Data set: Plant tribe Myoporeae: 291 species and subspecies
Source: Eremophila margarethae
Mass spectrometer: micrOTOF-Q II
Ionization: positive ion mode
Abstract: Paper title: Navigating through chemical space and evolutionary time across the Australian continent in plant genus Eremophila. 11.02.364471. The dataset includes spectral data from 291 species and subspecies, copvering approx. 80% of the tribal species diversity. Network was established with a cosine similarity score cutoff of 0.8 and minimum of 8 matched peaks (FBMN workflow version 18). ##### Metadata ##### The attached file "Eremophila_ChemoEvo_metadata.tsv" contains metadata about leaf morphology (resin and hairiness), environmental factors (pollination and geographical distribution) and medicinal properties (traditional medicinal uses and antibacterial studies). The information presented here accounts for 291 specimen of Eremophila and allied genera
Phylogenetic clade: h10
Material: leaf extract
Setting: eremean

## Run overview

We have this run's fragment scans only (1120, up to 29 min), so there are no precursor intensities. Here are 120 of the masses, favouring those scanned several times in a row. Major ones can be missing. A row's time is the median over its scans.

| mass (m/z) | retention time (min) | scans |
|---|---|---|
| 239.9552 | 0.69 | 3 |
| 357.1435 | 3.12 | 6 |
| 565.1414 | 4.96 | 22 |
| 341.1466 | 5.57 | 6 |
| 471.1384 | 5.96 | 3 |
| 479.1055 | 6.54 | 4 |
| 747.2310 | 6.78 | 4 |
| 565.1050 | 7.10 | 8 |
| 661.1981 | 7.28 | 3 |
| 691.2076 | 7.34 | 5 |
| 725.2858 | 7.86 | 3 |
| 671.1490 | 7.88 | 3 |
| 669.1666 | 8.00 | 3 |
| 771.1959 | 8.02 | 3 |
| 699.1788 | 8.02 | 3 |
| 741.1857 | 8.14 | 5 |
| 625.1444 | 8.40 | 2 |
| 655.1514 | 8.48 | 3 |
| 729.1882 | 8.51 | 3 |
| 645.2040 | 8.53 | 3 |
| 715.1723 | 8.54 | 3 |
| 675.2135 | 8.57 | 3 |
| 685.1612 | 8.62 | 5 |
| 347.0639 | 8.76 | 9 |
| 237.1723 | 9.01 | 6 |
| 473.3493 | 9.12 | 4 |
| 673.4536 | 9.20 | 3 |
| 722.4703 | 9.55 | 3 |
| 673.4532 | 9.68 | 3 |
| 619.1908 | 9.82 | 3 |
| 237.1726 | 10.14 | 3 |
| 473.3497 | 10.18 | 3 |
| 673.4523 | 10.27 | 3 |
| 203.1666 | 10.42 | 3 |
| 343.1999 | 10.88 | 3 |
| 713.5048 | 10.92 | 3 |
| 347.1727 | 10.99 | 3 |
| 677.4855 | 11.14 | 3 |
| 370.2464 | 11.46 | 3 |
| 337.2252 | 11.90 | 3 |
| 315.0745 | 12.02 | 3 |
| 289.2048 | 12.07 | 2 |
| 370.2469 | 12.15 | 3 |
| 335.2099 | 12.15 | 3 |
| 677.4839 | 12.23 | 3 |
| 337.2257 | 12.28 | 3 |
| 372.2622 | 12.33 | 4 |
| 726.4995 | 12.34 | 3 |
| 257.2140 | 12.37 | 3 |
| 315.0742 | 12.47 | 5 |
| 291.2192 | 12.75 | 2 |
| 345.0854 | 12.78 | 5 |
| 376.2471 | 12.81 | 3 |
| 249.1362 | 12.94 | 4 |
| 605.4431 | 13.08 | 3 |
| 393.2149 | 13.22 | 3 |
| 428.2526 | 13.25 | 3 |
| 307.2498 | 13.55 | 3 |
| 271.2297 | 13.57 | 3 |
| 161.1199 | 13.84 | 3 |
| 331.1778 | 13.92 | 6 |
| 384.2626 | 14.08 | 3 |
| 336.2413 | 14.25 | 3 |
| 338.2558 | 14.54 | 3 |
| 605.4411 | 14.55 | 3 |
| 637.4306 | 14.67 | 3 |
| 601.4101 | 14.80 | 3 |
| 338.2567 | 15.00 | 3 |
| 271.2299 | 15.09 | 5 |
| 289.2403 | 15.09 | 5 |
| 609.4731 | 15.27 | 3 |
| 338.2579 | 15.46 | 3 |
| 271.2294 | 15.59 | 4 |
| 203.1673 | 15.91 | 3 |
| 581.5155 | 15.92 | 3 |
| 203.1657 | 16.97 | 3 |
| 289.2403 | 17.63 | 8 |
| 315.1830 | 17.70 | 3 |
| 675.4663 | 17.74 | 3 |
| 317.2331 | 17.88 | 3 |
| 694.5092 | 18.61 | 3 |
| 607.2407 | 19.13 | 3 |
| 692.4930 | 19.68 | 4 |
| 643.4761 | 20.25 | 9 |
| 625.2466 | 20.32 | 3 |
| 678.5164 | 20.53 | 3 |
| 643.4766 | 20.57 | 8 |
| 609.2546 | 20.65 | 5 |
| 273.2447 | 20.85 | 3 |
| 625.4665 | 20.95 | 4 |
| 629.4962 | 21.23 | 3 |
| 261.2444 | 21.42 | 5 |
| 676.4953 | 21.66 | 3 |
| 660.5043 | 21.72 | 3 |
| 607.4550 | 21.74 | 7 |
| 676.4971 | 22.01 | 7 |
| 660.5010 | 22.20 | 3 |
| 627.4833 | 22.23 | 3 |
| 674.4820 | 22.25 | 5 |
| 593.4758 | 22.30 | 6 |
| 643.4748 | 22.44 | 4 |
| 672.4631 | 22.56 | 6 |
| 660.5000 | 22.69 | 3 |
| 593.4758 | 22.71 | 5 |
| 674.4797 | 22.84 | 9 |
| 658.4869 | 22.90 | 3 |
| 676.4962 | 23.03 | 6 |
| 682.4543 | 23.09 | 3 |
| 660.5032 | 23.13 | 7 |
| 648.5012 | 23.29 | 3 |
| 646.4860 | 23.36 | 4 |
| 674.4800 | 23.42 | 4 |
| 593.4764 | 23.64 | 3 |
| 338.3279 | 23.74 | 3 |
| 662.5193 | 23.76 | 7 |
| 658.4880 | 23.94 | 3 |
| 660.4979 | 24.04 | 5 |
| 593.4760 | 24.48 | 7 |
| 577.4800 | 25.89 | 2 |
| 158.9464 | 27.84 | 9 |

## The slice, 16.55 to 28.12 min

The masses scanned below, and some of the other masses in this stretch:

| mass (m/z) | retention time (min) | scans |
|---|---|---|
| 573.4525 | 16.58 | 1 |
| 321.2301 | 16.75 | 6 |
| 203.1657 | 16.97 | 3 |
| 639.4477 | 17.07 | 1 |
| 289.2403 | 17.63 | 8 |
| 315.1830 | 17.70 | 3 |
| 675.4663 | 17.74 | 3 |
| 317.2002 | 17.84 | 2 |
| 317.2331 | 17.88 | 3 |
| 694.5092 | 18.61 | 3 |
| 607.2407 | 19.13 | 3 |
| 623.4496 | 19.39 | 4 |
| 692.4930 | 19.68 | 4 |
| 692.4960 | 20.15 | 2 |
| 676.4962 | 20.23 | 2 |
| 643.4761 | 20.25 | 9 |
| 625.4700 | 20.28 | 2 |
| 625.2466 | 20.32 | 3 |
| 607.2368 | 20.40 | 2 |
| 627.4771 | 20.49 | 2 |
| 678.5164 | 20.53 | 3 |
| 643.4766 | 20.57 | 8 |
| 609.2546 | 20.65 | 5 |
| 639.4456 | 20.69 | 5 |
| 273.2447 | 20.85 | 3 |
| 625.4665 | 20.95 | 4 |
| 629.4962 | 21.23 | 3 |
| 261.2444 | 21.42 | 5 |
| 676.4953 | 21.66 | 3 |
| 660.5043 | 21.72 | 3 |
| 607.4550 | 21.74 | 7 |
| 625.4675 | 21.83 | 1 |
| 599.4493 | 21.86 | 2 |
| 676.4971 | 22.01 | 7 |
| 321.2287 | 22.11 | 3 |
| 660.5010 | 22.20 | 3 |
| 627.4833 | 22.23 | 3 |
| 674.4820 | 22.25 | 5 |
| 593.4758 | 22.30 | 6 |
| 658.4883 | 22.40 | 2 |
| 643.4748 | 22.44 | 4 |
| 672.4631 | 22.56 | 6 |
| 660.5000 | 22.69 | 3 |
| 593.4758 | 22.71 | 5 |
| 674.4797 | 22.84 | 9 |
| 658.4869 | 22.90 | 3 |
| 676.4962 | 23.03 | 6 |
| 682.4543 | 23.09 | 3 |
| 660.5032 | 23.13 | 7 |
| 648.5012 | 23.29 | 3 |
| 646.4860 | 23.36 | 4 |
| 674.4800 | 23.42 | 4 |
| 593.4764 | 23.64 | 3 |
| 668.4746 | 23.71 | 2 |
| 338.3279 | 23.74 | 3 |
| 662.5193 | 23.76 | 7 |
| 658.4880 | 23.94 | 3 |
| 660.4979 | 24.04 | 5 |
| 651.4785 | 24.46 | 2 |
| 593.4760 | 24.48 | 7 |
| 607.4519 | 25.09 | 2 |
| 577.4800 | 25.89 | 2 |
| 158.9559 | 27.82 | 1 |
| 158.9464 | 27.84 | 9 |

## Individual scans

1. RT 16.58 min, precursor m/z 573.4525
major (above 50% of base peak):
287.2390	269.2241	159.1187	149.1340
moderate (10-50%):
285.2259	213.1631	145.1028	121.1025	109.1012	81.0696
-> Tentative composition C36H61O5+.
Peaks: 287.2390 C20H31O+; 269.2241 C20H29+; 213.1631 C16H21+; 149.1340 C11H17+; 145.1028 C11H13+; 109.1012 C8H13+; 81.0696 C6H9+

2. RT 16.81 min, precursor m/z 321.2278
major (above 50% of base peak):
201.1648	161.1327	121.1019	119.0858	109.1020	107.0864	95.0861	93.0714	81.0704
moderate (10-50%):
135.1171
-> Ion C16H33O6+, likely [M+H]+ of C16H32O6; structure open. A better scan would help confirm this.
Peaks: 201.1648 C15H21+; 161.1327 C12H17+; 135.1171 C10H15+; 119.0858 C9H11+; 109.1020 C8H13+; 107.0864 C8H11+; 95.0861 C7H11+; 93.0714 C7H9+; 81.0704 C6H9+

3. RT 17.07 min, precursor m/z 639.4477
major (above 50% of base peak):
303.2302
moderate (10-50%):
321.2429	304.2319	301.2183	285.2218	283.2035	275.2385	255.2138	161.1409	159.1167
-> Tentative composition C36H63O9+. A better scan would help confirm this.
Peaks: 321.2429 C20H33O3+; 303.2302 C20H31O2+; 301.2183 C20H29O2+; 285.2218 C20H29O+; 283.2035 C20H27O+; 275.2385 C19H31O+

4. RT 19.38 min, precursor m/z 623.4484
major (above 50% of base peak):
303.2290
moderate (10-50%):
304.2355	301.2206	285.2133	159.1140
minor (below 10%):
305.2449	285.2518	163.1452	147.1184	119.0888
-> Tentative composition C36H63O8+. A better scan would help confirm this.
Peaks: 305.2449 C20H33O2+; 303.2290 C20H31O2+; 147.1184 C11H15+
Possible structures for C36H62O8 [M+H]+ (probability): CCCCCCCCCCCC(=O)OC1CCC(C)(OC(C)=O)C2OC(CC1(C)O)C1C2C(C(C)C)CCC1(C)OC(C)=O 14%; not listed 86%

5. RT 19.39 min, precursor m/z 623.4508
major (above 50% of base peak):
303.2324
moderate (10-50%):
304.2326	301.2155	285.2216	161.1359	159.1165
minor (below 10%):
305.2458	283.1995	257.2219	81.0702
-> Tentative composition C36H63O8+.
Peaks: 305.2458 C20H33O2+; 303.2324 C20H31O2+; 301.2155 C20H29O2+; 285.2216 C20H29O+; 81.0702 C6H9+
Possible structures for C36H62O8 [M+H]+ (probability): CCCCCCCCCCCC(=O)OC1CCC(C)(OC(C)=O)C2OC(CC1(C)O)C1C2C(C(C)C)CCC1(C)OC(C)=O 29%; Sporminarin A, CCC(C)CC1(C)CC(C)C(O)C(C)(C=C(C)C(O)C(C)C=CC(O)C(C)C=CC(O)C(C)C=C(C)C(O)C(C)C(=O)O)O1 7%; not listed 64%

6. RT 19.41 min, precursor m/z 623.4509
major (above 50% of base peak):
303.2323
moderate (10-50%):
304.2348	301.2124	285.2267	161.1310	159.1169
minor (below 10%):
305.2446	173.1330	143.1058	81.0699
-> Tentative composition C36H63O8+.
Peaks: 305.2446 C20H33O2+; 303.2323 C20H31O2+; 301.2124 C20H29O2+; 173.1330 C13H17+; 161.1310 C12H17+; 143.1058 C8H15O2+; 81.0699 C6H9+
Possible structures for C36H62O8 [M+H]+ (probability): CCCCCCCCCCCC(=O)OC1CCC(C)(OC(C)=O)C2OC(CC1(C)O)C1C2C(C(C)C)CCC1(C)OC(C)=O 19%; not listed 81%

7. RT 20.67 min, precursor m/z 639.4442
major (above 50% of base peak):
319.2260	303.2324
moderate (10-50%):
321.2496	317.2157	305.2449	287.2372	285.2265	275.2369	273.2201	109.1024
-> Tentative composition C36H63O9+.
Peaks: 319.2260 C20H31O3+; 305.2449 C20H33O2+; 303.2324 C20H31O2+; 287.2372 C20H31O+; 275.2369 C19H31O+; 273.2201 C19H29O+; 109.1024 C8H13+

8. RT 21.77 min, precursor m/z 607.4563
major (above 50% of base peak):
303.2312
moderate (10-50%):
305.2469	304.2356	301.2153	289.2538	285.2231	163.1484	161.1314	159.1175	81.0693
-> Tentative composition C36H63O7+. Another ion of the same compound would help confirm this.
Peaks: 305.2469 C20H33O2+; 303.2312 C20H31O2+; 301.2153 C20H29O2+; 289.2538 C20H33O+; 285.2231 C20H29O+; 163.1484 C12H19+; 161.1314 C12H17+; 81.0693 C6H9+

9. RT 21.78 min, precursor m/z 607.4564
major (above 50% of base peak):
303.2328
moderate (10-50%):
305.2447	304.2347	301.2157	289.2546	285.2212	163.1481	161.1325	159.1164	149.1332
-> Tentative composition C36H63O7+. Another ion of the same compound would help confirm this.
Peaks: 305.2447 C20H33O2+; 303.2328 C20H31O2+; 301.2157 C20H29O2+; 289.2546 C20H33O+; 285.2212 C20H29O+; 163.1481 C12H19+; 161.1325 C12H17+; 149.1332 C11H17+

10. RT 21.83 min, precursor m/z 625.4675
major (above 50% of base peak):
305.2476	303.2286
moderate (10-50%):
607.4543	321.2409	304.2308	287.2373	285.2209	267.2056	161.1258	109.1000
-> Tentative composition C36H65O8+.
Peaks: 607.4543 C36H63O7+; 321.2409 C20H33O3+; 305.2476 C20H33O2+; 303.2286 C20H31O2+; 287.2373 C20H31O+; 285.2209 C20H29O+; 109.1000 C8H13+

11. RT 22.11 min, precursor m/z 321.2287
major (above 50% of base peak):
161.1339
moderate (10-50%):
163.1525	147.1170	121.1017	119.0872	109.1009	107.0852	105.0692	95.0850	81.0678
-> Tentative composition C16H33O6+. The call may need more than this one scan.
Peaks: 161.1339 C12H17+; 147.1170 C11H15+; 119.0872 C9H11+; 109.1009 C8H13+; 107.0852 C8H11+; 105.0692 C8H9+; 95.0850 C7H11+

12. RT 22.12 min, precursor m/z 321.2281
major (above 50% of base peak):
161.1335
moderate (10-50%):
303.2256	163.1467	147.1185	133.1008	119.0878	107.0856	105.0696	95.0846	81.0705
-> Tentative composition C16H33O6+. The call may need more than this one scan.
Peaks: 163.1467 C12H19+; 161.1335 C12H17+; 147.1185 C11H15+; 133.1008 C10H13+; 107.0856 C8H11+; 105.0696 C8H9+; 95.0846 C7H11+; 81.0705 C6H9+

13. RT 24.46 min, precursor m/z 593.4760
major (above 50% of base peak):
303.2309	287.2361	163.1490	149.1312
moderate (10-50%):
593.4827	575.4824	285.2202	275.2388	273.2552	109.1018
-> Tentative composition C36H65O6+.
Peaks: 593.4827 C36H65O6+ precursor; 303.2309 C20H31O2+; 287.2361 C20H31O+; 285.2202 C20H29O+; 275.2388 C19H31O+; 273.2552 C20H33+; 163.1490 C12H19+; 149.1312 C11H17+; 109.1018 C8H13+

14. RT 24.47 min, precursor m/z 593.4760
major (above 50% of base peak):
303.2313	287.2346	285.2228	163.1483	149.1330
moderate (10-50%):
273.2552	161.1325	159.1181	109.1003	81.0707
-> Tentative composition C36H65O6+.
Peaks: 303.2313 C20H31O2+; 287.2346 C20H31O+; 285.2228 C20H29O+; 273.2552 C20H33+; 163.1483 C12H19+; 161.1325 C12H17+; 149.1330 C11H17+; 109.1003 C8H13+; 81.0707 C6H9+

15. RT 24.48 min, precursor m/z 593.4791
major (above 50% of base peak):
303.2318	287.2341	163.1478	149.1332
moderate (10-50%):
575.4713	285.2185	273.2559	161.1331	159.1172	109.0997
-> Tentative composition C36H65O6+.
Peaks: 575.4713 C36H63O5+; 303.2318 C20H31O2+; 287.2341 C20H31O+; 285.2185 C20H29O+; 273.2559 C20H33+; 163.1478 C12H19+; 161.1331 C12H17+; 149.1332 C11H17+; 109.0997 C8H13+

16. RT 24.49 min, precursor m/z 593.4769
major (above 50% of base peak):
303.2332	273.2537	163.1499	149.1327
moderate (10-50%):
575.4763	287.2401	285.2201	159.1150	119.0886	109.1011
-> Tentative composition C36H65O6+.
Peaks: 303.2332 C20H31O2+; 285.2201 C20H29O+; 163.1499 C12H19+; 149.1327 C11H17+; 109.1011 C8H13+

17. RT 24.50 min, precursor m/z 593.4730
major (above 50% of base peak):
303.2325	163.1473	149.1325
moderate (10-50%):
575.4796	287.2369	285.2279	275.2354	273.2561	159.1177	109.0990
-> Tentative composition C36H65O6+.
Peaks: 303.2325 C20H31O2+; 287.2369 C20H31O+; 275.2354 C19H31O+; 273.2561 C20H33+; 163.1473 C12H19+; 149.1325 C11H17+

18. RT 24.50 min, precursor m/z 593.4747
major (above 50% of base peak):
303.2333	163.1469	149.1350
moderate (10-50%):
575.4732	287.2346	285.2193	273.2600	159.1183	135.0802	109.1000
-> Tentative composition C36H65O6+.
Peaks: 575.4732 C36H63O5+; 303.2333 C20H31O2+; 287.2346 C20H31O+; 285.2193 C20H29O+; 273.2600 C20H33+; 163.1469 C12H19+; 135.0802 C9H11O+; 109.1000 C8H13+

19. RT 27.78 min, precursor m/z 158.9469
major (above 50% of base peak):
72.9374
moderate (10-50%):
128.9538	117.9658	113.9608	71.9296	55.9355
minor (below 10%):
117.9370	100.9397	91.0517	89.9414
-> Likely inorganic or metal-containing ion.

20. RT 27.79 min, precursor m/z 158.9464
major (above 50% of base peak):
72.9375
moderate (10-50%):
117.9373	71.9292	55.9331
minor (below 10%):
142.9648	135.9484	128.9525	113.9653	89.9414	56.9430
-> Likely inorganic or metal-containing ion.

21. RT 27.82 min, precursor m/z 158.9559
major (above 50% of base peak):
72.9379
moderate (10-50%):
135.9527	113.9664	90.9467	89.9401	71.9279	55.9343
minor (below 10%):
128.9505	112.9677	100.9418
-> Likely inorganic or metal-containing ion.

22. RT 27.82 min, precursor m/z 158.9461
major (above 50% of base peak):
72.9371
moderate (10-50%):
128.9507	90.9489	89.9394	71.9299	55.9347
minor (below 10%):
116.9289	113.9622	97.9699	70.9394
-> Likely inorganic or metal-containing ion.

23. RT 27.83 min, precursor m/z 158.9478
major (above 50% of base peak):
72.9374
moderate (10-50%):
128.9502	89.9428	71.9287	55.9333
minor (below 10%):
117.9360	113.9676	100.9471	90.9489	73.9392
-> Likely inorganic or metal-containing ion.

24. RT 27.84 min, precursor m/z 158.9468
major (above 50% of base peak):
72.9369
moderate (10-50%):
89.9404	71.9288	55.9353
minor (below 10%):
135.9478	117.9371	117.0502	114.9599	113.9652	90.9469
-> Likely inorganic or metal-containing ion.

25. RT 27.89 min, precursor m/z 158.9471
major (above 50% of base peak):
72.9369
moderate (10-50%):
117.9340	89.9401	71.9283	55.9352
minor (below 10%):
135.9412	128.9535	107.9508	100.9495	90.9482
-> Likely inorganic or metal-containing ion.

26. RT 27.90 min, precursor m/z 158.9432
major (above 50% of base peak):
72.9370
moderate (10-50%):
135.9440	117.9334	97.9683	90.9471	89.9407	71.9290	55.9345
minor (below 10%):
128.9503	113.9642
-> Likely inorganic or metal-containing ion.

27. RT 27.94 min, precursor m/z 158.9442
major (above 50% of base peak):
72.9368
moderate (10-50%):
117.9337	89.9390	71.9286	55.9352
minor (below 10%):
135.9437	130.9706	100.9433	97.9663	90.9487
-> Likely inorganic or metal-containing ion.

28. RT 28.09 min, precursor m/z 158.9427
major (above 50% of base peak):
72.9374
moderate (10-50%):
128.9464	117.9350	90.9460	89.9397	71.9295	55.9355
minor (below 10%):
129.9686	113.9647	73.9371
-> Likely inorganic or metal-containing ion.

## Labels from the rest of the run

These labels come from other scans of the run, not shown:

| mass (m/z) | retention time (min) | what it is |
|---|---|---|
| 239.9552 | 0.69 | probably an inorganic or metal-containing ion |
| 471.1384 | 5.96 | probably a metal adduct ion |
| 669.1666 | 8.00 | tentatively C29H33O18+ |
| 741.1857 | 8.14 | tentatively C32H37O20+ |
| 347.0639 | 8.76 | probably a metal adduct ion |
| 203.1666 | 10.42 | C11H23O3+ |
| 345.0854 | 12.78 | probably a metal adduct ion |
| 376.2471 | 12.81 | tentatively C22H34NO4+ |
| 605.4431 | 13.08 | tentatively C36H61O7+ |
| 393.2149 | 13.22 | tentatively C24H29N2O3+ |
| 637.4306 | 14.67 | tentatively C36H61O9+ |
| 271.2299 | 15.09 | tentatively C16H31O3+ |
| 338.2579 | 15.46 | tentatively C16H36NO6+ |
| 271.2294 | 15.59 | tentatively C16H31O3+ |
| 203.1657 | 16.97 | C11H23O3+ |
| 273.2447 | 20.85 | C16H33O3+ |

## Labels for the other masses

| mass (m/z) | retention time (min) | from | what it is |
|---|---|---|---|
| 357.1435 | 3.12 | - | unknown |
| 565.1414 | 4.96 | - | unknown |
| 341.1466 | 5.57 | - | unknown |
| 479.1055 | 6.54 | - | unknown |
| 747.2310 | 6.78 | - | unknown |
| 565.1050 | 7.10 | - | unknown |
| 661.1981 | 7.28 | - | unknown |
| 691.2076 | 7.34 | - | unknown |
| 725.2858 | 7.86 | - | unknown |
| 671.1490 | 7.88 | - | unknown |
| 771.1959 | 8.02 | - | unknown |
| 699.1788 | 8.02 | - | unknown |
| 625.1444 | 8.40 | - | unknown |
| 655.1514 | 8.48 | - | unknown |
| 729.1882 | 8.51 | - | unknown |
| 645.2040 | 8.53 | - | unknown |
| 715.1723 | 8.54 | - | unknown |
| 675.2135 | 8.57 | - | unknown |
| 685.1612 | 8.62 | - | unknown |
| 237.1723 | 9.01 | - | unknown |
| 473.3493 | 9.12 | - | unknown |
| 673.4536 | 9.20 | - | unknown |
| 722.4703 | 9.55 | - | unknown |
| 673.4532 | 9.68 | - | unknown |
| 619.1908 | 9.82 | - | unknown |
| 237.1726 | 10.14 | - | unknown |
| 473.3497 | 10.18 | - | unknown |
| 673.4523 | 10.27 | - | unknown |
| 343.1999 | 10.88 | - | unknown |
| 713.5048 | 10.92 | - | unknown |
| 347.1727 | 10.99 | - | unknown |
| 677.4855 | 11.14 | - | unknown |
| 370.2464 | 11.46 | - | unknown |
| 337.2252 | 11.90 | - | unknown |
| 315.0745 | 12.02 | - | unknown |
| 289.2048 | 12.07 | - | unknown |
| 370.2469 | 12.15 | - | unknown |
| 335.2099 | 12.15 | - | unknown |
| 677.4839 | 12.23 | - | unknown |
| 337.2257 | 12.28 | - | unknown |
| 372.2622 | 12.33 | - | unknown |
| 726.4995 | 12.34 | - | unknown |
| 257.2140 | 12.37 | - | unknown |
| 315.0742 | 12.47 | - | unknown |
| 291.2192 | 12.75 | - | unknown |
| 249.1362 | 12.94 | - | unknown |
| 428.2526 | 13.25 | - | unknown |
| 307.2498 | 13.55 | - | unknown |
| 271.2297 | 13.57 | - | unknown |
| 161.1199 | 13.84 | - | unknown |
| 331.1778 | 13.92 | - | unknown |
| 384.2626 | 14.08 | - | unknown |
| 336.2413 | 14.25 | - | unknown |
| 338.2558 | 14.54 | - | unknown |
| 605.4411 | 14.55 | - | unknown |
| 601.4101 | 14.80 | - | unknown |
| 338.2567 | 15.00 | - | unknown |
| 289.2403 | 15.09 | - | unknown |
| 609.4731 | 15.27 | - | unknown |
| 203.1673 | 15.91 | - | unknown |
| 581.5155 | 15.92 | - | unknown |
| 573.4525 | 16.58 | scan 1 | tentatively C36H61O5+ |
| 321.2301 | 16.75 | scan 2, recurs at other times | probably C16H32O6 [M+H]+ (perhaps background, or a peak's tail) |
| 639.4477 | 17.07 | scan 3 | tentatively C36H63O9+ |
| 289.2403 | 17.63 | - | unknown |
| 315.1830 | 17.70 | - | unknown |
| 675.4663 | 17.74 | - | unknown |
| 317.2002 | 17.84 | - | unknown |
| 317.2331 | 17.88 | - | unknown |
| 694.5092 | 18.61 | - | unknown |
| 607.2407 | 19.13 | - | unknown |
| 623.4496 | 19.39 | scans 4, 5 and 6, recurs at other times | tentatively C36H63O8+ (perhaps background, or a peak's tail) |
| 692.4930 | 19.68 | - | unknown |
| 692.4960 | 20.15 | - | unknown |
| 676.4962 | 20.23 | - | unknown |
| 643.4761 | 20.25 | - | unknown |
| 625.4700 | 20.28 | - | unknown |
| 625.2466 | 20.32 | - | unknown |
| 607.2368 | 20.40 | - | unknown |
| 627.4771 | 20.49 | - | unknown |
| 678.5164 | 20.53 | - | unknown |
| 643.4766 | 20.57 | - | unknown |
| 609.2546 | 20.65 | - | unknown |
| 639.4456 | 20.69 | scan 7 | tentatively C36H63O9+ |
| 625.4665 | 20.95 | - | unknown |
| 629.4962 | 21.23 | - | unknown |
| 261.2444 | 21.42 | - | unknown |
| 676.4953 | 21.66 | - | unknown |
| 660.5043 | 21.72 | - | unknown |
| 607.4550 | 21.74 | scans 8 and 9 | tentatively C36H63O7+ |
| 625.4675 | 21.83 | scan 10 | tentatively C36H65O8+ |
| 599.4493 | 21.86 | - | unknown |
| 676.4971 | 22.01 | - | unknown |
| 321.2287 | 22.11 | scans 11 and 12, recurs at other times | tentatively C16H33O6+ (perhaps background, or a peak's tail) |
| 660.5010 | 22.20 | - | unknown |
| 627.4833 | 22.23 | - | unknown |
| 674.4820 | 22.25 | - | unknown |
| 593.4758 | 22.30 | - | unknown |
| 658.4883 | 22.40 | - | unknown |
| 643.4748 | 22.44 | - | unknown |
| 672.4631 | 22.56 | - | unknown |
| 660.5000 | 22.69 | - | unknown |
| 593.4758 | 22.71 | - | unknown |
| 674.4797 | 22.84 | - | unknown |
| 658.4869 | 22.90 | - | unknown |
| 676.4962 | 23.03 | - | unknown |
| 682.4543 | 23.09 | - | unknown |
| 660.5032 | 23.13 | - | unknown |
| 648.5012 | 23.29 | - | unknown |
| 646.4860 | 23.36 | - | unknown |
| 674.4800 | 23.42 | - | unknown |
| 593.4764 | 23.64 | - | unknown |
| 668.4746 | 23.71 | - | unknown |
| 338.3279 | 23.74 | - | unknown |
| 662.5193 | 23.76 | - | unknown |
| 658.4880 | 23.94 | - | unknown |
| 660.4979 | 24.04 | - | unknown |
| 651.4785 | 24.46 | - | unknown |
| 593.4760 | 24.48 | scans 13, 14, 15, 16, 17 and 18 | tentatively C36H65O6+ |
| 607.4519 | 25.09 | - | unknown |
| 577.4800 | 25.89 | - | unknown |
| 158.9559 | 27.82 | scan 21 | probably an inorganic or metal-containing ion |
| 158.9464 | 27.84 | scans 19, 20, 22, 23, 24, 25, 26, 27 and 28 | probably an inorganic or metal-containing ion |